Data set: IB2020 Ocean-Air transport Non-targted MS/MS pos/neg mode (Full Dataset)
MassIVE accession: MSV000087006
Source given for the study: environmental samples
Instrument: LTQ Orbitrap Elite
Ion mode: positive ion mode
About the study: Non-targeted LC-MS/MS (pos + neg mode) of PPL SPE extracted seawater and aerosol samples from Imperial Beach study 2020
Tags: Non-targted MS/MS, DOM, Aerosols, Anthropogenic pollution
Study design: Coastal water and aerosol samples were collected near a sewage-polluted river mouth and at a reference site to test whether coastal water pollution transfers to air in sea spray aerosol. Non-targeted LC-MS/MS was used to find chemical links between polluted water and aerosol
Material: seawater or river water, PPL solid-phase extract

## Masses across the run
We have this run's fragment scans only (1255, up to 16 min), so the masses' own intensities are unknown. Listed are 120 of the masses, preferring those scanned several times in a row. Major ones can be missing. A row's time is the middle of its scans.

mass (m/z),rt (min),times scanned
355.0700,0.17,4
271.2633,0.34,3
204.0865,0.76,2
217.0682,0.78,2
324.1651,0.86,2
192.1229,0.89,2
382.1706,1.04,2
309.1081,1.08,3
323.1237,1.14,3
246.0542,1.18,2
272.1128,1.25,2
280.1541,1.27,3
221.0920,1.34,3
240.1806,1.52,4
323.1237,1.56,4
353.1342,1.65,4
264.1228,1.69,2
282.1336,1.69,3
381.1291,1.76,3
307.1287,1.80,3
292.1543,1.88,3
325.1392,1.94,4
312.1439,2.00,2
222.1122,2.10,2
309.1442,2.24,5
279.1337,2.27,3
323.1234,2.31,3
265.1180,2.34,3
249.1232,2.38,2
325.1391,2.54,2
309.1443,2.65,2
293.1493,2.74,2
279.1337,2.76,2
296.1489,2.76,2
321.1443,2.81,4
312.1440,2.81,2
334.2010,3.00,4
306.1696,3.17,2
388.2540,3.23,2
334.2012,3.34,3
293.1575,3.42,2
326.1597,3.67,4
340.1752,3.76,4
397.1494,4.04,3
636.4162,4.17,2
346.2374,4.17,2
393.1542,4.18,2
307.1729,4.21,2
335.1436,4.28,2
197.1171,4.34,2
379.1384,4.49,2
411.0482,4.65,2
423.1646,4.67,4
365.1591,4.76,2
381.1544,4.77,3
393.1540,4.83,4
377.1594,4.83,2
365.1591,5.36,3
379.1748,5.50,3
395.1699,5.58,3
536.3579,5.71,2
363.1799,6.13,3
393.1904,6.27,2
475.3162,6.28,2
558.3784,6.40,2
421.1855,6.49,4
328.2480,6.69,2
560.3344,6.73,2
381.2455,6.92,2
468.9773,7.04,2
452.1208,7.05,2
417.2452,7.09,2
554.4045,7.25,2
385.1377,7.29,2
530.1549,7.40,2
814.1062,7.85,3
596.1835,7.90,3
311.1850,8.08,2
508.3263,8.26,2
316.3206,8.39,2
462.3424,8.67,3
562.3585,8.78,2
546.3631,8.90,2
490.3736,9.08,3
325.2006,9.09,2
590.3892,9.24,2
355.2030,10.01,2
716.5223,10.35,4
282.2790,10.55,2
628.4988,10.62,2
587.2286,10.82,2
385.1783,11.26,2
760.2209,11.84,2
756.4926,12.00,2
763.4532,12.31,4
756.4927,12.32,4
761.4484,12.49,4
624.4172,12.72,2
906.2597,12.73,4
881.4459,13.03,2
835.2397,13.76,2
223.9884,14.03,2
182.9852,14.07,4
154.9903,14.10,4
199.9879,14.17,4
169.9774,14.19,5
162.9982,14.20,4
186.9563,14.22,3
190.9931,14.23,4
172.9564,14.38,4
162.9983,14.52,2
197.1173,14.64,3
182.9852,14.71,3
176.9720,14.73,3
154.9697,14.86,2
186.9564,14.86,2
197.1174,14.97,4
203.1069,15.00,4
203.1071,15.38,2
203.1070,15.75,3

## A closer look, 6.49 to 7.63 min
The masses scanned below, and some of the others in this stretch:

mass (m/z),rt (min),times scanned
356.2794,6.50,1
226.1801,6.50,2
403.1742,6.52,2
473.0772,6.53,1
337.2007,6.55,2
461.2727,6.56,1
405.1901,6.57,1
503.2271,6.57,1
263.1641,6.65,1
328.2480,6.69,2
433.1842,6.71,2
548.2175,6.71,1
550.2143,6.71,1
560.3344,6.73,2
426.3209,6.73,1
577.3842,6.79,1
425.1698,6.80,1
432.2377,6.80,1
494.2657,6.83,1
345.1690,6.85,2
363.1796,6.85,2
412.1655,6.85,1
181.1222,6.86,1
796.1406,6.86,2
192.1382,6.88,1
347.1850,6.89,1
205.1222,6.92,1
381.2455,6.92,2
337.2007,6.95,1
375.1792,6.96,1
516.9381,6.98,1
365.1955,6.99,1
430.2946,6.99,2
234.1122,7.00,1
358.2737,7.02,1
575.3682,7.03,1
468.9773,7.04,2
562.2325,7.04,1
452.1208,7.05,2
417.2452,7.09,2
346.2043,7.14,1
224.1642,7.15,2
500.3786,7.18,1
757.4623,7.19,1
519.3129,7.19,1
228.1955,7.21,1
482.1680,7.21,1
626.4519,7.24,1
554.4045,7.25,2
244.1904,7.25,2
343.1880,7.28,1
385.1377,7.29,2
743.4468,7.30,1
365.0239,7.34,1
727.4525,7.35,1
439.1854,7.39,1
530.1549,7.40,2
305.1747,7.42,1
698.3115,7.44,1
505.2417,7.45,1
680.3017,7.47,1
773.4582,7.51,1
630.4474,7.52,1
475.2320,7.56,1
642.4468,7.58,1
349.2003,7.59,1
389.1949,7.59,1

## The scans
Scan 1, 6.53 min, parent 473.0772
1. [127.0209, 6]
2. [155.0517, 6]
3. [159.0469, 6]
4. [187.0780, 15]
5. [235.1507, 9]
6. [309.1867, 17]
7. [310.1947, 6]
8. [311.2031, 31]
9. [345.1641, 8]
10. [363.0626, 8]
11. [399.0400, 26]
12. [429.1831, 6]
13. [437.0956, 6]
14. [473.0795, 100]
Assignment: No formula scored well. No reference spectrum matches.

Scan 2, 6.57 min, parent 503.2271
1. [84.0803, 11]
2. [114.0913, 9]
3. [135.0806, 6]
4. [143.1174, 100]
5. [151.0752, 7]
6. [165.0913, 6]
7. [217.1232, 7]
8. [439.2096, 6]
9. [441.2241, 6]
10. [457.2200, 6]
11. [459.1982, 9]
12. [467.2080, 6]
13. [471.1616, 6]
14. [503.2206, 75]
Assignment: Fragments with one fitting formula: 151.0752 C9H11O2+, 143.1174 C7H15N2O+, 114.0913 C6H12NO+, 84.0803 C5H10N+. No formula scored well. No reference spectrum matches.

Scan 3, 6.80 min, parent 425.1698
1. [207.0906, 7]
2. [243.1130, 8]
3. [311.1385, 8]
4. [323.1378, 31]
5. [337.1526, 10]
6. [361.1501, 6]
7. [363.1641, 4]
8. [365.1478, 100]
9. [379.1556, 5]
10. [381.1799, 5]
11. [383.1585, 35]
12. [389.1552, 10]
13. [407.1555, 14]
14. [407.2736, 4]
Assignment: Likely formula C23H24N2O6 ([M+H]+, ion C23H25N2O6+). This scan alone may not settle the call.
Peak formulas, by exact mass:
207.0906 C14H11N2+
311.1385 C18H19N2O3+
323.1378 C19H19N2O3+
337.1526 C20H21N2O3+
365.1478 C21H21N2O4+
381.1799 C22H25N2O4+
383.1585 C21H23N2O5+

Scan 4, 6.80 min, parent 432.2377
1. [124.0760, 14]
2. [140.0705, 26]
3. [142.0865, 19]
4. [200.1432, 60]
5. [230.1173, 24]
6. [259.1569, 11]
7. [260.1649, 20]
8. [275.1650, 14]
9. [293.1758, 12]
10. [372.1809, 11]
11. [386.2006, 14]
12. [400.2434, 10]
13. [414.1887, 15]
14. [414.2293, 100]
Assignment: Fragments with one fitting formula: 140.0705 C7H10NO2+. No formula scored well. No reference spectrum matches.

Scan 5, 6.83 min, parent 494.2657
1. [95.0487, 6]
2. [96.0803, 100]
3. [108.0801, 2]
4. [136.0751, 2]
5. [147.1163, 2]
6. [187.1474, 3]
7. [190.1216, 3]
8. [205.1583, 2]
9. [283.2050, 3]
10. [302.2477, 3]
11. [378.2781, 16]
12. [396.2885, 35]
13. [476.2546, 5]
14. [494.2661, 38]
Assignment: Precursor loses H3PO4 to 396.2885. Fragments with one fitting formula: 96.0803 C6H10N+, 95.0487 C6H7O+. No formula scored well. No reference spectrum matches.

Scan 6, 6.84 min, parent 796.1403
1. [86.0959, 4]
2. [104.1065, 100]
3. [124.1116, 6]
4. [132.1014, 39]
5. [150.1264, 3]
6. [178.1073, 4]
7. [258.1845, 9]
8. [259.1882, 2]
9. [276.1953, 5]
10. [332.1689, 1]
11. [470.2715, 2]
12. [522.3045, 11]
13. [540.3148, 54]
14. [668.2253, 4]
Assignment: Fragments with one fitting formula: 132.1014 C6H14NO2+, 124.1116 C8H14N+, 104.1065 C5H14NO+. Commonly read as 104.1065 (choline), though other structures fit. No formula scored well. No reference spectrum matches.

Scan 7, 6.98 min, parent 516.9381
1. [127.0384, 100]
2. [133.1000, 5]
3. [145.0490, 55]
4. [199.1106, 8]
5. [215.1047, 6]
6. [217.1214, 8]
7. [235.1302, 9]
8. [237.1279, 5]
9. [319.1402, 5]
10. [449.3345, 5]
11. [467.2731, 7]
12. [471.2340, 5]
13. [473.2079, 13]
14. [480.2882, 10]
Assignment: Best ion formula, uncertain: C20H15BrNaO6S2+.
Peak formulas, by exact mass:
127.0384 C6H7O3+
145.0490 C6H9O4+

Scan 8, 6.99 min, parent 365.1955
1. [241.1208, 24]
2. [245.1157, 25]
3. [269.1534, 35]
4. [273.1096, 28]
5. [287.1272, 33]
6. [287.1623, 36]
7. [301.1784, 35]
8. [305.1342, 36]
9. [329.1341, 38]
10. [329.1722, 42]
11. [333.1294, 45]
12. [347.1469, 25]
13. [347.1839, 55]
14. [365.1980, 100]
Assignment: Composition C20H29O6+; not identified further.

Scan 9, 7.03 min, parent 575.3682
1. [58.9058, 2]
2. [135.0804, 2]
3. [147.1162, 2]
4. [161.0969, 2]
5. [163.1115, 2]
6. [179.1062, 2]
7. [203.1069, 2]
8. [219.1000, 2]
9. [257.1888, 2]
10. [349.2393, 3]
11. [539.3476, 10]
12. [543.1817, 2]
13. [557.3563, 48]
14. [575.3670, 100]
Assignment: Best ion formula, uncertain: C32H51N2O7+. This scan alone may not settle the call.
Peak formulas, by exact mass:
179.1062 C11H15O2+
257.1888 C18H25O+
539.3476 C32H47N2O5+
557.3563 C32H49N2O6+
575.3670 C32H51N2O7+ precursor

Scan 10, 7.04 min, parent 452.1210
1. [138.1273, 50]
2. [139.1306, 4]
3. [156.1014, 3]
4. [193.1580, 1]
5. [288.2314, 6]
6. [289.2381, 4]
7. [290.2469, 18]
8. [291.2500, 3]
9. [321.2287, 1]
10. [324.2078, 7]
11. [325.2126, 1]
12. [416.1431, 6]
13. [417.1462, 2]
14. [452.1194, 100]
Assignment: Precursor loses HCl to 416.1431. Fragments with one fitting formula: 156.1014 C8H14NO2+, 138.1273 C9H16N+. No formula scored well. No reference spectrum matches.

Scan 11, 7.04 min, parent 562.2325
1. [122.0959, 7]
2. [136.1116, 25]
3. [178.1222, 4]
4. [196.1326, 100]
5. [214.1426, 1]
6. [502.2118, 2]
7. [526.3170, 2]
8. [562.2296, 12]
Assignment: Fragments with one fitting formula: 136.1116 C9H14N+, 122.0959 C8H12N+. Candidate ion formulas, none certain: C21H40NO16+ 0.34. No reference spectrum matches.

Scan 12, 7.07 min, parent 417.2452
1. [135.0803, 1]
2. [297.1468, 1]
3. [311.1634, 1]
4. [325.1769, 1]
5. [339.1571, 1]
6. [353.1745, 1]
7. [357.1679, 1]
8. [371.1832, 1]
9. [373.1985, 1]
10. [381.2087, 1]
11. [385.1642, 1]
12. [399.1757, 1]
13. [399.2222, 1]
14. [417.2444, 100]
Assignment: Composition C19H38NaO8+; not identified further. This scan alone may not settle the call.

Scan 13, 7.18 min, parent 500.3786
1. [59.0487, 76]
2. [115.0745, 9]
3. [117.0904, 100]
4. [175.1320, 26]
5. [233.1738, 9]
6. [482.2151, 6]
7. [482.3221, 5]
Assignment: [M+NH4]+ of C24H50O9, probably PPG (8), CC(O)COC(C)COC(C)COC(C)COC(C)COC(C)COC(C)COC(C)CO. Class: Organooxygen compounds.
Peak formulas, by exact mass:
59.0487 C3H7O+
115.0745 C6H11O2+
117.0904 C6H13O2+
175.1320 C9H19O3+
233.1738 C12H25O4+
Possible structures for C24H50O9 [M+NH4]+ (probability):
0.71 PPG (8), CC(O)COC(C)COC(C)COC(C)COC(C)COC(C)COC(C)COC(C)CO
0.06 CC(O)COC(C)COC(C)COC(C)COCC(C)OCC(C)OCC(C)OCC(C)O
0.23 something else

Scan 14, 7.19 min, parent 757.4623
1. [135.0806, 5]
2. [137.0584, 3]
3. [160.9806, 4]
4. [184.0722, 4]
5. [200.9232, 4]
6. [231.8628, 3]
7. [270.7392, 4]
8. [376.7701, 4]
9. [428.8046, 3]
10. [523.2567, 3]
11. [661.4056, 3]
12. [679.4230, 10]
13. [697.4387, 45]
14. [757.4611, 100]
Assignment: Best ion formula, uncertain: C42H65N2O10+. This scan alone may not settle the call.
Peak formulas, by exact mass:
135.0806 C9H11O+
137.0584 C8H9O2+
697.4387 C40H61N2O8+
757.4611 C42H65N2O10+ precursor

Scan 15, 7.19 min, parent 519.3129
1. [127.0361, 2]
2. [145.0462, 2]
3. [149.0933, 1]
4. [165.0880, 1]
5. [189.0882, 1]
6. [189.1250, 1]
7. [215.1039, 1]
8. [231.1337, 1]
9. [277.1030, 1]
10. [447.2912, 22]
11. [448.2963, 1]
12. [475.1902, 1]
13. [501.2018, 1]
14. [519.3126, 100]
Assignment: Likely formula C24H48O10 ([M+Na]+, ion C24H48NaO10+).
Peak formulas, by exact mass:
127.0361 C4H8NaO3+
145.0462 C4H10NaO4+
447.2912 C21H44NaO8+
519.3126 C24H48NaO10+ precursor
Possible structures for C24H48O10 [M+Na]+ (probability):
0.49 CCCCCCCOCCOCCOCCOCCOCCOCCOCCOCCC(=O)O
0.51 something else

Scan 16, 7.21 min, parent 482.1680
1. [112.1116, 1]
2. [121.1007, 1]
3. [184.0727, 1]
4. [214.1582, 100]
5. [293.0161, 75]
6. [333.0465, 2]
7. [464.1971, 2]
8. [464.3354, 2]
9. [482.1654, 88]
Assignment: Candidate ion formulas, none certain: C26H25N3NaO5+ 0.17; C21H29N3O8P+ 0.14. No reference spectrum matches.

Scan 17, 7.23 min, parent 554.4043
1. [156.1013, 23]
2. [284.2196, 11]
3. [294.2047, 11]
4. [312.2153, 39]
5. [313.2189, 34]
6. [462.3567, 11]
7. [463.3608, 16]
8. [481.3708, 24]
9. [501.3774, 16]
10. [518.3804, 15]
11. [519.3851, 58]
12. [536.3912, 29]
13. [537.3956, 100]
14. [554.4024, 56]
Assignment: Likely formula C31H55NO7 ([M+H]+, ion C31H56NO7+).

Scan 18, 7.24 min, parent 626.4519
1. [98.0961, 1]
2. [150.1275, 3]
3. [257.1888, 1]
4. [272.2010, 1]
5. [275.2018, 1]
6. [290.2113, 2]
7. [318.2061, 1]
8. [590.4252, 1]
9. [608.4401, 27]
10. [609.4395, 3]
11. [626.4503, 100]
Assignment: Best ion formula, uncertain: C37H60N3O5+.
Peak formulas, by exact mass:
150.1275 C10H16N+
257.1888 C18H25O+
290.2113 C18H28NO2+
318.2061 C19H28NO3+
608.4401 C37H58N3O4+
626.4503 C37H60N3O5+ precursor

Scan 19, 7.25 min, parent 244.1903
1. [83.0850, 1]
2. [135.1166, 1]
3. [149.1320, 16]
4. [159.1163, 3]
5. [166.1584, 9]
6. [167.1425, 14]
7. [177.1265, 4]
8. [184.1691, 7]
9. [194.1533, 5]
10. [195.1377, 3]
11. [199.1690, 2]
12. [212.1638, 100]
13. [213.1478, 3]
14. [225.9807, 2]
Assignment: Likely formula C13H25NO3 ([M+H]+, ion C13H26NO3+). Class: Fatty Acyls.
Peak formulas, by exact mass:
149.1320 C11H17+
166.1584 C11H20N+
167.1425 C11H19O+
184.1691 C11H22NO+
194.1533 C12H20NO+
212.1638 C12H22NO2+

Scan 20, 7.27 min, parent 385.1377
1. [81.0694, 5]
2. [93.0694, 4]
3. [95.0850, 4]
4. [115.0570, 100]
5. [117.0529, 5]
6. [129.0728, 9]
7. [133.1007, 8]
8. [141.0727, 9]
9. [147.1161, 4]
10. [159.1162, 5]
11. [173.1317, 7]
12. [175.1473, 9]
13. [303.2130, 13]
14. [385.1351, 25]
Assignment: Fragments with one fitting formula: 173.1317 C13H17+, 133.1007 C10H13+, 81.0694 C6H9+. No formula scored well. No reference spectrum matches.

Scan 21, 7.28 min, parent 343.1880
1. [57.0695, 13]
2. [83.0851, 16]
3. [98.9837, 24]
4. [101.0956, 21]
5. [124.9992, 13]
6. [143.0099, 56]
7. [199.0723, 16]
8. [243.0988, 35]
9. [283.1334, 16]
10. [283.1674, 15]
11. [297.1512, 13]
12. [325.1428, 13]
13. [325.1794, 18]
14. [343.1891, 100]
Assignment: Candidate ion formulas, none certain: C14H32O7P+ 0.69; C19H28NaO4+ 0.12. Top candidate: [M+H]+ of C14H31O7P. If C14H32O7P+: assigned ions: 243.0988 C8H20O6P+, 199.0723 C6H16O5P+, 143.0099 C2H8O5P+, 124.9992 C2H6O4P+, 101.0956 C6H13O+, 98.9837 H4O4P+, 83.0851 C6H11+, 57.0695 C4H9+. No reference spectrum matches.

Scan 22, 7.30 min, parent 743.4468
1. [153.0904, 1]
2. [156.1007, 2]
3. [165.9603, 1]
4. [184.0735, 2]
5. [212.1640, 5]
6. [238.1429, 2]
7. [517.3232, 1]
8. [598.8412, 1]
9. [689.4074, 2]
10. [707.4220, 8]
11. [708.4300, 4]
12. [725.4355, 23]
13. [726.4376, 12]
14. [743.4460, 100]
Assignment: Best ion formula, uncertain: C41H63N2O10+.
Peak formulas, by exact mass:
153.0904 C9H13O2+
156.1007 C8H14NO2+
165.9603 C2NO8+
212.1640 C12H22NO2+
238.1429 C13H20NO3+
707.4220 C41H59N2O8+
708.4300 C41H60N2O8+•
725.4355 C41H61N2O9+
743.4460 C41H63N2O10+ precursor

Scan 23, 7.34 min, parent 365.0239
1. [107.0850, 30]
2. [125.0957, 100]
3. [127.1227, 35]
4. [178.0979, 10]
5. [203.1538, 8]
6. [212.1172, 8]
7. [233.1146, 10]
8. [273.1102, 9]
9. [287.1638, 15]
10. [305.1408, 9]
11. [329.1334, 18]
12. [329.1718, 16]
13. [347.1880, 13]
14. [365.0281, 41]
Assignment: Fragments with one fitting formula: 127.1227 C7H15N2+, 125.0957 C8H13O+, 107.0850 C8H11+. No formula scored well. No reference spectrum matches.

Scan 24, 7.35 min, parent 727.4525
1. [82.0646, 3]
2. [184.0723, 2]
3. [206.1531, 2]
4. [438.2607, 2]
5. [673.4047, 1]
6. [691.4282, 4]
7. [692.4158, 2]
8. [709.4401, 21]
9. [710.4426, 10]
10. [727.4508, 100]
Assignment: Likely formula C41H62N2O9 ([M+H]+, ion C41H63N2O9+).
Peak formulas, by exact mass:
82.0646 C5H8N+
206.1531 C13H20NO+
673.4047 C37H57N2O9+
691.4282 C41H59N2O7+
709.4401 C41H61N2O8+
727.4508 C41H63N2O9+ precursor

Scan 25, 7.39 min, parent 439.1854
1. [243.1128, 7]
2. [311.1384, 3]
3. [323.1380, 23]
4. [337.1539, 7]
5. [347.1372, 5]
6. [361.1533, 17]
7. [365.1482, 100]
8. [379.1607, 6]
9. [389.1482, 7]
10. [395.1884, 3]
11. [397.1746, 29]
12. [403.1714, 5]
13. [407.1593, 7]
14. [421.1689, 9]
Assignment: Likely formula C24H26N2O6 ([M+H]+, ion C24H27N2O6+).
Peak formulas, by exact mass:
243.1128 C14H15N2O2+
323.1380 C19H19N2O3+
337.1539 C20H21N2O3+
347.1372 C21H19N2O3+
361.1533 C22H21N2O3+
365.1482 C21H21N2O4+
389.1482 C23H21N2O4+
397.1746 C22H25N2O5+
407.1593 C23H23N2O5+

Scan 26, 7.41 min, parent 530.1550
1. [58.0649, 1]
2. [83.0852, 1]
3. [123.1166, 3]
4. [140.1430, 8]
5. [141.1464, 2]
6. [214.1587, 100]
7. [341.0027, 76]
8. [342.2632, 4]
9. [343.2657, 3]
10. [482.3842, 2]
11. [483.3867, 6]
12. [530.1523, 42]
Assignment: Fragments with one fitting formula: 140.1430 C9H18N+. Candidate ion formulas, none certain: C28H24N3O8+ 0.26. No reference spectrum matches.

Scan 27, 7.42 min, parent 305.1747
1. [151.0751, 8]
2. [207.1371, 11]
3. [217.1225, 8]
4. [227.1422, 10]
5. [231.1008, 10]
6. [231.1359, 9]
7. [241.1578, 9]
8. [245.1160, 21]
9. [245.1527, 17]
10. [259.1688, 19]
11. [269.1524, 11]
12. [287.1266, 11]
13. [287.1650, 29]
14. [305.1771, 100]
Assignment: Precursor loses 2 H2O to 269.1524, CH2O2 to 259.1688, C2H4O2 to 245.1527, CH2O2 + H2O to 241.1578. Fragments with one fitting formula: 151.0751 C9H11O2+. No formula scored well. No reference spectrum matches.

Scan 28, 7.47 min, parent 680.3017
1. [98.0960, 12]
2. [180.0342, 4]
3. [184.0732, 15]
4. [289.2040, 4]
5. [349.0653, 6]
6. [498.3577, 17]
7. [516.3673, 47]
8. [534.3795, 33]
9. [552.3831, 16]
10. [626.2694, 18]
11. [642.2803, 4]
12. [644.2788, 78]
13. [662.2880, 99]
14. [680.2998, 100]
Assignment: Precursor loses H2O to 662.2880, 2 H2O to 644.2788, 3 H2O to 626.2694. Fragments with one fitting formula: 98.0960 C6H12N+. No formula scored well. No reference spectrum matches.

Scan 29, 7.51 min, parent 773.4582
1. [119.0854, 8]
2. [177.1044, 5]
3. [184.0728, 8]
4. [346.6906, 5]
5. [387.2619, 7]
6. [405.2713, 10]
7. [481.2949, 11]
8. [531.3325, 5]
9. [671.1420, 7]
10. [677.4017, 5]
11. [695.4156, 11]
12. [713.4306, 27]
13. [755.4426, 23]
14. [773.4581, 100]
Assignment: Fragments with one fitting formula: 119.0854 C9H11+. No formula scored well. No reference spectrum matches.

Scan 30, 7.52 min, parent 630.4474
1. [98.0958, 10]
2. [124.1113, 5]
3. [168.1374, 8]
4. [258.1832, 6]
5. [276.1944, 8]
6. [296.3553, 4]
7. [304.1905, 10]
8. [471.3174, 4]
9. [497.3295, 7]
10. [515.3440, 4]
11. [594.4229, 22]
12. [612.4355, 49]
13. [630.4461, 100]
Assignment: Composition C36H60N3O6+; not identified further.
Peak formulas, by exact mass:
98.0958 C6H12N+
124.1113 C8H14N+
168.1374 C10H18NO+
276.1944 C17H26NO2+
304.1905 C18H26NO3+
594.4229 C36H56N3O4+
612.4355 C36H58N3O5+
630.4461 C36H60N3O6+ precursor

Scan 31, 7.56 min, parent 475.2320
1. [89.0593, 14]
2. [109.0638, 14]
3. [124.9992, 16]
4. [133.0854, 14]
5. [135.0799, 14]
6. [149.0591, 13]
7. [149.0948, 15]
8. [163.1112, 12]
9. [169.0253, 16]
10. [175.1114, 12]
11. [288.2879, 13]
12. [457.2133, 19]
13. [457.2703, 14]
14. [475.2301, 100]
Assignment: Best ion formula, uncertain: C26H35O8+.
Peak formulas, by exact mass:
89.0593 C4H9O2+
109.0638 C7H9O+
133.0854 C6H13O3+
135.0799 C9H11O+
149.0591 C9H9O2+
149.0948 C10H13O+
163.1112 C11H15O+
175.1114 C12H15O+
475.2301 C26H35O8+ precursor

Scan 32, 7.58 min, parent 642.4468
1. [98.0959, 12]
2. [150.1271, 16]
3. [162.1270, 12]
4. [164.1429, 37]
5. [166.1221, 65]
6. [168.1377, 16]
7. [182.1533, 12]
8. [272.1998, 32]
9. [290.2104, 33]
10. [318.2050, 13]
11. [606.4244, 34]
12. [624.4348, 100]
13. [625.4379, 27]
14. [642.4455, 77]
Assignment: Likely formula C37H59N3O6 ([M+H]+, ion C37H60N3O6+).
Peak formulas, by exact mass:
98.0959 C6H12N+
150.1271 C10H16N+
162.1270 C11H16N+
164.1429 C11H18N+
166.1221 C10H16NO+
168.1377 C10H18NO+
182.1533 C11H20NO+
272.1998 C18H26NO+
290.2104 C18H28NO2+
318.2050 C19H28NO3+
606.4244 C37H56N3O4+
624.4348 C37H58N3O5+
642.4455 C37H60N3O6+ precursor

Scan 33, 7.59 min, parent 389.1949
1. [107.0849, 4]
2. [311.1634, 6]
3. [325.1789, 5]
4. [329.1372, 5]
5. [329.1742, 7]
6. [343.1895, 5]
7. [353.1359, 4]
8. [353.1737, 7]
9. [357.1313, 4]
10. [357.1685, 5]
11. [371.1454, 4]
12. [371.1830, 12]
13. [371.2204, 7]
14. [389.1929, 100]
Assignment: Best ion formula, uncertain: C22H29O6+.
Peak formulas, by exact mass:
107.0849 C8H11+
311.1634 C20H23O3+
325.1789 C21H25O3+
329.1372 C19H21O5+
329.1742 C20H25O4+
343.1895 C21H27O4+
353.1737 C22H25O4+
357.1685 C21H25O5+
371.1830 C22H27O5+
389.1929 C22H29O6+ precursor

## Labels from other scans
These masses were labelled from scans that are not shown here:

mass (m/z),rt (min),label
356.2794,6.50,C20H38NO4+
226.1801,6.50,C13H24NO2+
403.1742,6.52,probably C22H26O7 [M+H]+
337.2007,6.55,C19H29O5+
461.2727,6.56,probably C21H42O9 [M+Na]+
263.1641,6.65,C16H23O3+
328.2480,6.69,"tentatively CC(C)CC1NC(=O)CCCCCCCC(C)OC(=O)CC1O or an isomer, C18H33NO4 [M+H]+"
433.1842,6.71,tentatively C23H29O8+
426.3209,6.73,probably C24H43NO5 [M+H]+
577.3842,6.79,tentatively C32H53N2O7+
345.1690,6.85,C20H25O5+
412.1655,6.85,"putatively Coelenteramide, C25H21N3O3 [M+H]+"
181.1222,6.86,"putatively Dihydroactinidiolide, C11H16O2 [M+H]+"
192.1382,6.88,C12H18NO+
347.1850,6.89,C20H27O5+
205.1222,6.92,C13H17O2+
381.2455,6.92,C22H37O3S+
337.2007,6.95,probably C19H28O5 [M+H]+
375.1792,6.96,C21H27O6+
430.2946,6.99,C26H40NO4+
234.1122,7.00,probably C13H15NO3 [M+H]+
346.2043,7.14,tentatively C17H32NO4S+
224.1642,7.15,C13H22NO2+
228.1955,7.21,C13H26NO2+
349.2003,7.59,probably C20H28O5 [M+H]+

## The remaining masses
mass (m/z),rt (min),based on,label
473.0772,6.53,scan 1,unknown
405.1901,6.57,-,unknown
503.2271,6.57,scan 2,unknown
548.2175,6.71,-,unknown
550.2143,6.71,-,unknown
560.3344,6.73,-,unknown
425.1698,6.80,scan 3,probably C23H24N2O6 [M+H]+
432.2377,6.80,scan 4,unknown
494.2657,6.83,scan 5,unknown
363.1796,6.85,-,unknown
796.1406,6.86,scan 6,unknown
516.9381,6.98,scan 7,tentatively C20H15BrNaO6S2+
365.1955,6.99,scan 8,probably C20H29O6+
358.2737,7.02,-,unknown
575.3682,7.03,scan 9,tentatively C32H51N2O7+
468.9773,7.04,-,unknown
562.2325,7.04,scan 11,unknown
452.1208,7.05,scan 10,unknown
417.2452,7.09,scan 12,probably C19H38NaO8+
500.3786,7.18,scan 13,"likely PPG (8), C24H50O9 [M+NH4]+, usually a lab contaminant"
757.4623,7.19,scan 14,tentatively C42H65N2O10+
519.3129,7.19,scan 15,probably C24H48O10 [M+Na]+
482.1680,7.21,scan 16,unknown
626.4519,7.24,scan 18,tentatively C37H60N3O5+
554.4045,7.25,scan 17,probably C31H55NO7 [M+H]+
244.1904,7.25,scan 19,probably C13H25NO3 [M+H]+
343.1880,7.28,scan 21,unknown
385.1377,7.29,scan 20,unknown
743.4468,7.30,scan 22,tentatively C41H63N2O10+
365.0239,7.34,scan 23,unknown
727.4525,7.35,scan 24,probably C41H62N2O9 [M+H]+
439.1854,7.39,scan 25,probably C24H26N2O6 [M+H]+
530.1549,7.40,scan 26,unknown
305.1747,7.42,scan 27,unknown
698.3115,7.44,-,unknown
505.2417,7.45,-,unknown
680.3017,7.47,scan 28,unknown
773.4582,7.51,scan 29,unknown
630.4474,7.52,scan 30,C36H60N3O6+
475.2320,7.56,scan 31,tentatively C26H35O8+
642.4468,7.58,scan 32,probably C37H59N3O6 [M+H]+
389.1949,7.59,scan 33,tentatively C22H29O6+